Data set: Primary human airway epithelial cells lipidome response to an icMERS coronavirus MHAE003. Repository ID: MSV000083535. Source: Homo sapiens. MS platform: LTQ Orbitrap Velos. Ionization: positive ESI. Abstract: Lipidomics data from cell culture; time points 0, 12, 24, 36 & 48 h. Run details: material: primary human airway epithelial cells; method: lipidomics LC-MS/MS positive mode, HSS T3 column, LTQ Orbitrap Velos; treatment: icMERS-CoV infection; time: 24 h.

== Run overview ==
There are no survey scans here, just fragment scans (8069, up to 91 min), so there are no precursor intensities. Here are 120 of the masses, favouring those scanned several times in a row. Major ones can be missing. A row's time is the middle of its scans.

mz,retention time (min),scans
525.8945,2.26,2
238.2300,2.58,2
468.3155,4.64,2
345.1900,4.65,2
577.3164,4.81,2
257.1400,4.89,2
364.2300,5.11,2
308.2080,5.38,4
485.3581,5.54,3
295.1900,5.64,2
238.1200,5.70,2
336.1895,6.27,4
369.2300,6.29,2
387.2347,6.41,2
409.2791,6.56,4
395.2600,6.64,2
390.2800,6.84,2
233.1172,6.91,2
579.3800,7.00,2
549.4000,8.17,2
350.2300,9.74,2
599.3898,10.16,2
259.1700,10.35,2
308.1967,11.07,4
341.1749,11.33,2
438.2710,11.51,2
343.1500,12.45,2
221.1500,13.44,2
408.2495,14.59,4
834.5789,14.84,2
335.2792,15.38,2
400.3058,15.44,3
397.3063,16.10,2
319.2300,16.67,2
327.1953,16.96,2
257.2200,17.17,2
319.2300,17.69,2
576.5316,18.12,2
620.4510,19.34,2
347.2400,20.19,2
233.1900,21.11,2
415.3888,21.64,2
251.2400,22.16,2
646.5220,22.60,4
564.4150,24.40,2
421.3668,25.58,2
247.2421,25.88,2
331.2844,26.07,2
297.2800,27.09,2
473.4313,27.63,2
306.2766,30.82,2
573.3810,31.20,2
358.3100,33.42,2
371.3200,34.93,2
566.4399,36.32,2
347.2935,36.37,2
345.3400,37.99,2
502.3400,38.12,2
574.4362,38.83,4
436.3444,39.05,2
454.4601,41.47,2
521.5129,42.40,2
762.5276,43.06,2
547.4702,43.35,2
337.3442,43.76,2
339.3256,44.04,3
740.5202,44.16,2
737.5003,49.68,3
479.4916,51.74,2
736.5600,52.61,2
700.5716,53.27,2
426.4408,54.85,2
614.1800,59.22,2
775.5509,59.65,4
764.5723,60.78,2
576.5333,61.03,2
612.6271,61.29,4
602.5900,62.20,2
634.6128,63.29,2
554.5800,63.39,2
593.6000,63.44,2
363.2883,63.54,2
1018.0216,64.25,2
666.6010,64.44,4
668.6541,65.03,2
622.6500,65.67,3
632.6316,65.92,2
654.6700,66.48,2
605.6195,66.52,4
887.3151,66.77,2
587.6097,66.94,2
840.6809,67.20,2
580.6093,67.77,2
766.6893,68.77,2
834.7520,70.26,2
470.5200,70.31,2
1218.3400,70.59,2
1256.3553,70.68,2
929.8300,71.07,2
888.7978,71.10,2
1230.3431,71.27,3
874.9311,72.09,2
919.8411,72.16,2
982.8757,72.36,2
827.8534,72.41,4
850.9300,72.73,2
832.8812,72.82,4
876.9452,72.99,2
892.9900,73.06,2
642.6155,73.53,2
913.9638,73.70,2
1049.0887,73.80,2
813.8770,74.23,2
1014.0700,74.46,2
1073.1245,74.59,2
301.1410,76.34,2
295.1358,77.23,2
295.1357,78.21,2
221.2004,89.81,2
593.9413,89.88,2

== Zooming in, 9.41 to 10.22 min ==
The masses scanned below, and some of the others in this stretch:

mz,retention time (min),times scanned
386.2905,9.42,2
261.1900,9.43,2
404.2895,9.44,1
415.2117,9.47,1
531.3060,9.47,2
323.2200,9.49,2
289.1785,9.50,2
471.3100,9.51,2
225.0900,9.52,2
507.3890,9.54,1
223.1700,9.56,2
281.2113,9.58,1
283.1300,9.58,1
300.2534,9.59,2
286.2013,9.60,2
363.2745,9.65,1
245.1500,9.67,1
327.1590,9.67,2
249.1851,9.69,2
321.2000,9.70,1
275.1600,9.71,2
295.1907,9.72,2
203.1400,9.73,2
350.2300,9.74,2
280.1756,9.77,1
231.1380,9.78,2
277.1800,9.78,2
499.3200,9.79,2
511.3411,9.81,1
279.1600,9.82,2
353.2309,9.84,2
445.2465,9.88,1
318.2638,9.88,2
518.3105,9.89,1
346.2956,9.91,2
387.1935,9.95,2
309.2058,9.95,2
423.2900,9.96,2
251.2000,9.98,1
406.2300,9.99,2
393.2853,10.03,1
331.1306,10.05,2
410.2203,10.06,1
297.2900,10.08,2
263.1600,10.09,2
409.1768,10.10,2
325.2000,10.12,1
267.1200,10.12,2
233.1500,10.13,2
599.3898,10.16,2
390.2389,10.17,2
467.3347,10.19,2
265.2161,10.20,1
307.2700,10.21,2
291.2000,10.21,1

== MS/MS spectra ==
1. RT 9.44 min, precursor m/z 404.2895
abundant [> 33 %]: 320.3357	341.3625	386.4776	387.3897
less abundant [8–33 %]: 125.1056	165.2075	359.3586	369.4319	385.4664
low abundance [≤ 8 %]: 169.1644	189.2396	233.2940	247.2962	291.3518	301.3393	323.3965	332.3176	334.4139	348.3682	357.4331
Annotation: Ion formula C23H38N3O3+; adduct and structure open. A better scan would help confirm this.

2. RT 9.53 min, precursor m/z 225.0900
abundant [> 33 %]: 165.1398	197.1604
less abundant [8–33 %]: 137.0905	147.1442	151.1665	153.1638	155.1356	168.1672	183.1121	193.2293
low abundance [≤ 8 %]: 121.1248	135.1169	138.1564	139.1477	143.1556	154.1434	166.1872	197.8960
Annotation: Ion formula C15H13O2+; adduct and structure open. A better scan would help confirm this. Much of the strong signal is not assigned to this ion.

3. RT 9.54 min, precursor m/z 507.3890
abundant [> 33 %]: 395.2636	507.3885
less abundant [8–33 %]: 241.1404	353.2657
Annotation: Tentative formulas, best first: C28H51N4O4+, score 0.09. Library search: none.

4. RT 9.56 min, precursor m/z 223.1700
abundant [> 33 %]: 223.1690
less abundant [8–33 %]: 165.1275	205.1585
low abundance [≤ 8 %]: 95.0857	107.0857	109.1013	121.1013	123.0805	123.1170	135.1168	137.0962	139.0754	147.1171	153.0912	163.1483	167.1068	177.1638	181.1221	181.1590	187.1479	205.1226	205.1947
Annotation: Ion C14H23O2+, likely [M+H]+ of C14H22O2; structure open. (p = 0.93).
Assigned peaks: 223.1690 C14H23O2+ precursor; 205.1585 C14H21O+; 187.1479 C14H19+; 181.1590 C12H21O+; 181.1221 C11H17O2+; 177.1638 C13H21+; 167.1068 C10H15O2+; 165.1275 C11H17O+; 163.1483 C12H19+; 153.0912 C9H13O2+; 147.1171 C11H15+; 139.0754 C8H11O2+; 137.0962 C9H13O+; 135.1168 C10H15+; 123.1170 C9H15+; 123.0805 C8H11O+; 121.1013 C9H13+; 109.1013 C8H13+; 107.0857 C8H11+; 95.0857 C7H11+

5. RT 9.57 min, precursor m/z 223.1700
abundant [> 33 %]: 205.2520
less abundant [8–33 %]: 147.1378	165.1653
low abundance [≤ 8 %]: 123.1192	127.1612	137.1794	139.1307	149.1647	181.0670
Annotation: Ion formula C14H23O2+; adduct and structure open. A better scan would help confirm this. Much of the strong signal is not assigned to this ion.

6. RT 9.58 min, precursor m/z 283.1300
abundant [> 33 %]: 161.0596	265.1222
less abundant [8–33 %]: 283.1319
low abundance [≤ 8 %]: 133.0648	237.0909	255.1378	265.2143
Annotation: Ion formula probably C16H20NaO3+.

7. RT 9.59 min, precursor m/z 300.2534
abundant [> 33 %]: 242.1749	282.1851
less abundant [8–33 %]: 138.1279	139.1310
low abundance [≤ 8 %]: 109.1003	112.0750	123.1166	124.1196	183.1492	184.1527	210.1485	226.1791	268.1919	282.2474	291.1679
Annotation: Low-mass fragments fit 138.1279 C9H16N+, 123.1166 C9H15+. Formula: undetermined. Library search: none.

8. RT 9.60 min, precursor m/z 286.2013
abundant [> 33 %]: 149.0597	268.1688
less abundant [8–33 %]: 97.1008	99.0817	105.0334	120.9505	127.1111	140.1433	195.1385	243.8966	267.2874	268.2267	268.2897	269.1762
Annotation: Ion formula probably C15H28NO4+. The call may need more than this one scan.

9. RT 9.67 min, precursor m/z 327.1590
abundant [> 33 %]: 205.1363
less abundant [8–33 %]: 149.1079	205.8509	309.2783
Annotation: Ion formula C20H23O4+; adduct and structure open. A better scan would help confirm this. Much of the strong signal is not assigned to this ion.

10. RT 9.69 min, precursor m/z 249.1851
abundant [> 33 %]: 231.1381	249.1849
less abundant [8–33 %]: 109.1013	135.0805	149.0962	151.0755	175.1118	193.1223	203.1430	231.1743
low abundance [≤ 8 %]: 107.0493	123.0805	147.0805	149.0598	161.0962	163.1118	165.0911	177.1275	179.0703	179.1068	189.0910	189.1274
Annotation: Ion C16H25O2+, likely [M+H]+ of C16H24O2; structure open. (p = 0.97).
Assigned peaks: 249.1849 C16H25O2+ precursor; 231.1743 C16H23O+; 203.1430 C14H19O+; 193.1223 C12H17O2+; 189.1274 C13H17O+; 179.1068 C11H15O2+; 177.1275 C12H17O+; 175.1118 C12H15O+; 165.0911 C10H13O2+; 163.1118 C11H15O+; 161.0962 C11H13O+; 151.0755 C9H11O2+; 149.0962 C10H13O+; 149.0598 C9H9O2+; 147.0805 C10H11O+; 135.0805 C9H11O+; 123.0805 C8H11O+; 109.1013 C8H13+; 107.0493 C7H7O+

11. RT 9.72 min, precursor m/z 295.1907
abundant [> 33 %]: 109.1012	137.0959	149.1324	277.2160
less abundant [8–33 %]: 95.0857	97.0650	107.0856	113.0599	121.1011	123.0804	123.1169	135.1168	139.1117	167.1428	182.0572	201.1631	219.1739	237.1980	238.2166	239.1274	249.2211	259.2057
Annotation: Ion C17H27O4+, likely [M+H]+ of C17H26O4; structure open. (p = 0.75).
Assigned peaks: 239.1274 C13H19O4+; 219.1739 C15H23O+; 201.1631 C15H21+; 182.0572 C9H10O4+•; 167.1428 C11H19O+; 149.1324 C11H17+; 139.1117 C9H15O+; 137.0959 C9H13O+; 135.1168 C10H15+; 123.1169 C9H15+; 123.0804 C8H11O+; 121.1011 C9H13+; 113.0599 C6H9O2+; 109.1012 C8H13+; 107.0856 C8H11+; 97.0650 C6H9O+; 95.0857 C7H11+

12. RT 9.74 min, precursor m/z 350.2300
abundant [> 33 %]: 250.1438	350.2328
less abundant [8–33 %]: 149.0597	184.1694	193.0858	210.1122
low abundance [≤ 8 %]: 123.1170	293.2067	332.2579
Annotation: Ion C20H32NO4+, likely [M+H]+ of C20H31NO4; structure open. (p = 0.75).
Assigned peaks: 350.2328 C20H32NO4+ precursor; 250.1438 C14H20NO3+; 210.1122 C11H16NO3+; 193.0858 C11H13O3+; 184.1694 C11H22NO+; 149.0597 C9H9O2+; 123.1170 C9H15+
Structure candidates for C20H31NO4 [M+H]+, most likely first: CC(=O)c1ccc(OCC(O)CN2C(C)(C)CC(O)CC2(C)C)cc1: 0.15; CC(=O)c1ccccc1OCC(O)CN1C(C)(C)CC(O)CC1(C)C: 0.05; not listed: 0.80

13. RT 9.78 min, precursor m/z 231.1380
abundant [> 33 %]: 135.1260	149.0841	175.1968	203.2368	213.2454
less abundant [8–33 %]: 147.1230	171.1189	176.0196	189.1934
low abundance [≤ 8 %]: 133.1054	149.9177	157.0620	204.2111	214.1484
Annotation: Ion formula C15H19O2+; adduct and structure open. A better scan would help confirm this. Much of the strong signal is not assigned to this ion.

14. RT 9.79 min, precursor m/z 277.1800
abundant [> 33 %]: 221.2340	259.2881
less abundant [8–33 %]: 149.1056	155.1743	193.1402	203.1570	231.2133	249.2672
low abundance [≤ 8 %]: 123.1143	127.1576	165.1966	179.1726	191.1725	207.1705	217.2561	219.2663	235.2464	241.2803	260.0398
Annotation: Ion formula probably C17H25O3+. A better scan would help confirm this. Much of the strong signal is not assigned to this ion.

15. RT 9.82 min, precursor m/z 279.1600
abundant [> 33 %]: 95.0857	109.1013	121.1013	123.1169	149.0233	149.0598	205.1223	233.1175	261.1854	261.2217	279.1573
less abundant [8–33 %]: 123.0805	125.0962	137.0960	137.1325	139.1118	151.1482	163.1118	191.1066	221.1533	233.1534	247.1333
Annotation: Ion formula probably C16H23O4+. A better scan would help confirm this. (p = 0.65).
Assigned peaks: 279.1573 C16H23O4+ precursor; 247.1333 C15H19O3+; 233.1534 C15H21O2+; 233.1175 C14H17O3+; 221.1533 C14H21O2+; 205.1223 C13H17O2+; 191.1066 C12H15O2+; 163.1118 C11H15O+; 151.1482 C11H19+; 149.0598 C9H9O2+; 149.0233 C8H5O3+; 139.1118 C9H15O+; 137.1325 C10H17+; 137.0960 C9H13O+; 125.0962 C8H13O+; 123.1169 C9H15+; 123.0805 C8H11O+; 121.1013 C9H13+; 109.1013 C8H13+; 95.0857 C7H11+

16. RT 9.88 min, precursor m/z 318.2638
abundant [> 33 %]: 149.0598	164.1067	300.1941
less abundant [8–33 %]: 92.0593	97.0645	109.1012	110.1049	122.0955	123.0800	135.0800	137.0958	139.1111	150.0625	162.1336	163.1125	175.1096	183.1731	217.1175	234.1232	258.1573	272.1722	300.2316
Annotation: Low-mass fragments fit 109.1012 C8H13+. Formula: undetermined. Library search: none.

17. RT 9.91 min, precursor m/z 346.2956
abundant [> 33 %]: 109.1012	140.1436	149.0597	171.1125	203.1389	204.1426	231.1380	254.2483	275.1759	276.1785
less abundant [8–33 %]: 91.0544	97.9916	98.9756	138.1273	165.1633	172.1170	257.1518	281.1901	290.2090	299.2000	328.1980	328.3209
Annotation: Low-mass fragments fit 140.1436 C9H18N+, 138.1273 C9H16N+, 109.1012 C8H13+, 91.0544 C7H7+. Formula: undetermined. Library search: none.

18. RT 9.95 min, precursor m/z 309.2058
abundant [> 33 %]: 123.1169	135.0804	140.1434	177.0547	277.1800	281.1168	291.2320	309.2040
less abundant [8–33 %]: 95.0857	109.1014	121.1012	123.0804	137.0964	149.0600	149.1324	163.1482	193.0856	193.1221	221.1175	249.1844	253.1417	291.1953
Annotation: Ion formula probably C18H29O4+. A better scan would help confirm this. (p = 0.88).
Assigned peaks: 309.2040 C18H29O4+ precursor; 291.1953 C18H27O3+; 277.1800 C17H25O3+; 253.1417 C14H21O4+; 249.1844 C16H25O2+; 221.1175 C13H17O3+; 193.1221 C12H17O2+; 193.0856 C11H13O3+; 163.1482 C12H19+; 149.1324 C11H17+; 149.0600 C9H9O2+; 137.0964 C9H13O+; 135.0804 C9H11O+; 123.1169 C9H15+; 123.0804 C8H11O+; 121.1012 C9H13+; 109.1014 C8H13+; 95.0857 C7H11+

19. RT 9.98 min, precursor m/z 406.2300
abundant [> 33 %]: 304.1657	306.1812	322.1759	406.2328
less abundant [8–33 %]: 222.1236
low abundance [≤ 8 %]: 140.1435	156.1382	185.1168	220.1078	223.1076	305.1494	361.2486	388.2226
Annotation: Ion C21H32N3O5+, likely [M+H]+ of C21H31N3O5; structure open. (p = 0.91).
Assigned peaks: 406.2328 C21H32N3O5+ precursor; 388.2226 C21H30N3O4+; 322.1759 C16H24N3O4+; 306.1812 C16H24N3O3+; 305.1494 C16H21N2O4+; 304.1657 C16H22N3O3+; 222.1236 C11H16N3O2+; 220.1078 C11H14N3O2+; 185.1168 C10H17O3+; 156.1382 C9H18NO+; 140.1435 C9H18N+

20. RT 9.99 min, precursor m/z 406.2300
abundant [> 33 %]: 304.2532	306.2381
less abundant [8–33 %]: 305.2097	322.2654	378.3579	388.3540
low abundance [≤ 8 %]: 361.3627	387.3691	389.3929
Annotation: Ion formula C21H32N3O5+; adduct and structure open. A better scan would help confirm this.

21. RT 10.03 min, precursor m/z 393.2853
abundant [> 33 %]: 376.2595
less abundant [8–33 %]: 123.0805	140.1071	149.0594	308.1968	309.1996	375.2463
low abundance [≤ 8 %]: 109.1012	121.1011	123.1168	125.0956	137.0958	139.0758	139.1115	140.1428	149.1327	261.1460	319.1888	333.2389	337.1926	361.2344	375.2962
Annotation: C21H37N4O3+ fits the precursor's mass; [M+H]+ of C21H36N4O3. Structure not assigned.
Assigned peaks: 376.2595 C21H34N3O3+; 308.1968 C16H26N3O3+; 149.0594 C9H9O2+; 140.1071 C8H14NO+; 139.1115 C9H15O+; 137.0958 C9H13O+; 123.1168 C9H15+; 123.0805 C8H11O+; 121.1011 C9H13+; 109.1012 C8H13+

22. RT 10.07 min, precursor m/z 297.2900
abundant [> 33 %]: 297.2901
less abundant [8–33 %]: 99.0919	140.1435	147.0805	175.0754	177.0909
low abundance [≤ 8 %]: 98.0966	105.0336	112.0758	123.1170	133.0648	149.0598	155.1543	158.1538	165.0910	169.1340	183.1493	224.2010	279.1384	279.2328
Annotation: Ion C18H37N2O+, likely [M+H]+ of C18H36N2O; structure open. (p = 0.83).
Assigned peaks: 297.2901 C18H37N2O+ precursor; 224.2010 C14H26NO+; 169.1340 C9H17N2O+; 155.1543 C9H19N2+; 140.1435 C9H18N+; 123.1170 C9H15+; 99.0919 C5H11N2+; 98.0966 C6H12N+
Structure candidates for C18H36N2O [M+H]+, most likely first: N-(2,2,6,6-tetramethylpiperidin-4-yl)nonanamide, CCCCCCCCC(=O)NC1CC(C)(C)NC(C)(C)C1: 0.16; CC1(C)CC(OC2CC(C)(C)NC(C)(C)C2)CC(C)(C)N1: 0.14; CC1(C)CCCC(C)(C)N1N1C(C)(C)CC(O)CC1(C)C: 0.10; not listed: 0.60

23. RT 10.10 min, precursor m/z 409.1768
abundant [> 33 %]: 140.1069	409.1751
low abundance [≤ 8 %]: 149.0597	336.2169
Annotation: Tentative formulas, best first: C23H25N2O5+, score 0.11; C23H26ClN4O+, score 0.10. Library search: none.

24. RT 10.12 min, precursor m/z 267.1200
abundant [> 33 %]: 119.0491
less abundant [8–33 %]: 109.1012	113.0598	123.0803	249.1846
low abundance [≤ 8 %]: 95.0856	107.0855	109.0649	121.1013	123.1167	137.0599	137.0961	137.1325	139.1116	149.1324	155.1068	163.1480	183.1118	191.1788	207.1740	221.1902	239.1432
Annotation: Ion C14H19O5+, likely [M+H]+ of C14H18O5; structure open. (p = 0.78).
Assigned peaks: 139.1116 C9H15O+; 137.0961 C9H13O+; 123.1167 C9H15+; 123.0803 C8H11O+; 121.1013 C9H13+; 119.0491 C8H7O+; 113.0598 C6H9O2+; 109.1012 C8H13+; 109.0649 C7H9O+; 95.0856 C7H11+

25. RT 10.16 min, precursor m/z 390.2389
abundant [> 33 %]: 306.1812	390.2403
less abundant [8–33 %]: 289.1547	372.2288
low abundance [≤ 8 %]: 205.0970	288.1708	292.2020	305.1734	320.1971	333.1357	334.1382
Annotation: Ion C21H32N3O4+, likely [M+H]+ of C21H31N3O4; structure open. (p = 0.93).
Assigned peaks: 390.2403 C21H32N3O4+ precursor; 372.2288 C21H30N3O3+; 320.1971 C17H26N3O3+; 306.1812 C16H24N3O3+; 305.1734 C18H25O4+; 292.2020 C16H26N3O2+; 289.1547 C16H21N2O3+; 288.1708 C16H22N3O2+

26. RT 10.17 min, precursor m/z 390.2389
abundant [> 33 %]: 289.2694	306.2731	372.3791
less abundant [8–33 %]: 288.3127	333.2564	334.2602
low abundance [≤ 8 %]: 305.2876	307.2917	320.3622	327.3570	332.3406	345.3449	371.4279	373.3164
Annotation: Ion formula C21H32N3O4+; adduct and structure open. A better scan would help confirm this. Much of the strong signal is not assigned to this ion.

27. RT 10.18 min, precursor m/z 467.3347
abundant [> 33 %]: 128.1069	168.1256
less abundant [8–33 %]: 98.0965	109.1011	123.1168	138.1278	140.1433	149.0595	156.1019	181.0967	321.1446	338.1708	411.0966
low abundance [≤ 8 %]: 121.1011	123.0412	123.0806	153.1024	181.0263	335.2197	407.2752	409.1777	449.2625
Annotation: Low-mass fragments fit 140.1433 C9H18N+, 138.1278 C9H16N+, 123.1168 C9H15+, 109.1011 C8H13+, 98.0965 C6H12N+. Formula: undetermined. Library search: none.

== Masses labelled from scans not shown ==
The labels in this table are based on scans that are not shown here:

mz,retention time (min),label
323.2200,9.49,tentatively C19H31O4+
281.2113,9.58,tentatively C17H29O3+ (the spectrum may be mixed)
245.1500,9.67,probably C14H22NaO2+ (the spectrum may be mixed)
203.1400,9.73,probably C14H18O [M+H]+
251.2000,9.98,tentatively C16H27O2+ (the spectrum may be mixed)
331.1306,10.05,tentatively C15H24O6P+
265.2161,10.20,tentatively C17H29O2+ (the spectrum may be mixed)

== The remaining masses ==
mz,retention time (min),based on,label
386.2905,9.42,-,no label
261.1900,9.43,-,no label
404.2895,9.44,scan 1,probably C23H38N3O3+
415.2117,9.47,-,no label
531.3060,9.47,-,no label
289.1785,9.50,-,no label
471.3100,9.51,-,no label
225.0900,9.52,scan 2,probably C15H13O2+ (the spectrum may be mixed)
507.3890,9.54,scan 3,no label
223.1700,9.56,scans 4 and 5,probably C14H22O2 [M+H]+
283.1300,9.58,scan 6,tentatively C16H20NaO3+
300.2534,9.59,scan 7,no label
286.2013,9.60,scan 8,tentatively C15H28NO4+
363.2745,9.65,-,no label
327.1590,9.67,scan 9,probably C20H23O4+ (the spectrum may be mixed)
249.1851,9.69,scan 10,probably C16H24O2 [M+H]+
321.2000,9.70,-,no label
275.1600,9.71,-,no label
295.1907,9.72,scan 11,probably C17H26O4 [M+H]+
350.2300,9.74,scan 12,probably C20H31NO4 [M+H]+
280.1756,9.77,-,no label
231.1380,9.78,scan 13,probably C15H19O2+ (the spectrum may be mixed)
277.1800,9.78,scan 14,tentatively C17H25O3+ (the spectrum may be mixed)
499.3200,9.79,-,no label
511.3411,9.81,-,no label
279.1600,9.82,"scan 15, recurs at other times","tentatively C16H23O4+ (perhaps background, or a peak's tail)"
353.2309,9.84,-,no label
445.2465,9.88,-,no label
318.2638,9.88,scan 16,no label
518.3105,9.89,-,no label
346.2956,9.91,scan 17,no label
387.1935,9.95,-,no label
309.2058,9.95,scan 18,tentatively C18H29O4+
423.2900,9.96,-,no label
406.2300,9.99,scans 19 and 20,probably C21H31N3O5 [M+H]+
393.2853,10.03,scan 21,probably C21H36N4O3 [M+H]+
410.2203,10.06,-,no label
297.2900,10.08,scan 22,probably C18H36N2O [M+H]+
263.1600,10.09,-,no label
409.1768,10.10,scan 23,no label
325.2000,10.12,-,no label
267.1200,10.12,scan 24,probably C14H18O5 [M+H]+
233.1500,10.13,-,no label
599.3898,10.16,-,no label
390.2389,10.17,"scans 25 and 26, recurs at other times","probably C21H31N3O4 [M+H]+ (perhaps background, or a peak's tail)"
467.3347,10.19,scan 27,no label
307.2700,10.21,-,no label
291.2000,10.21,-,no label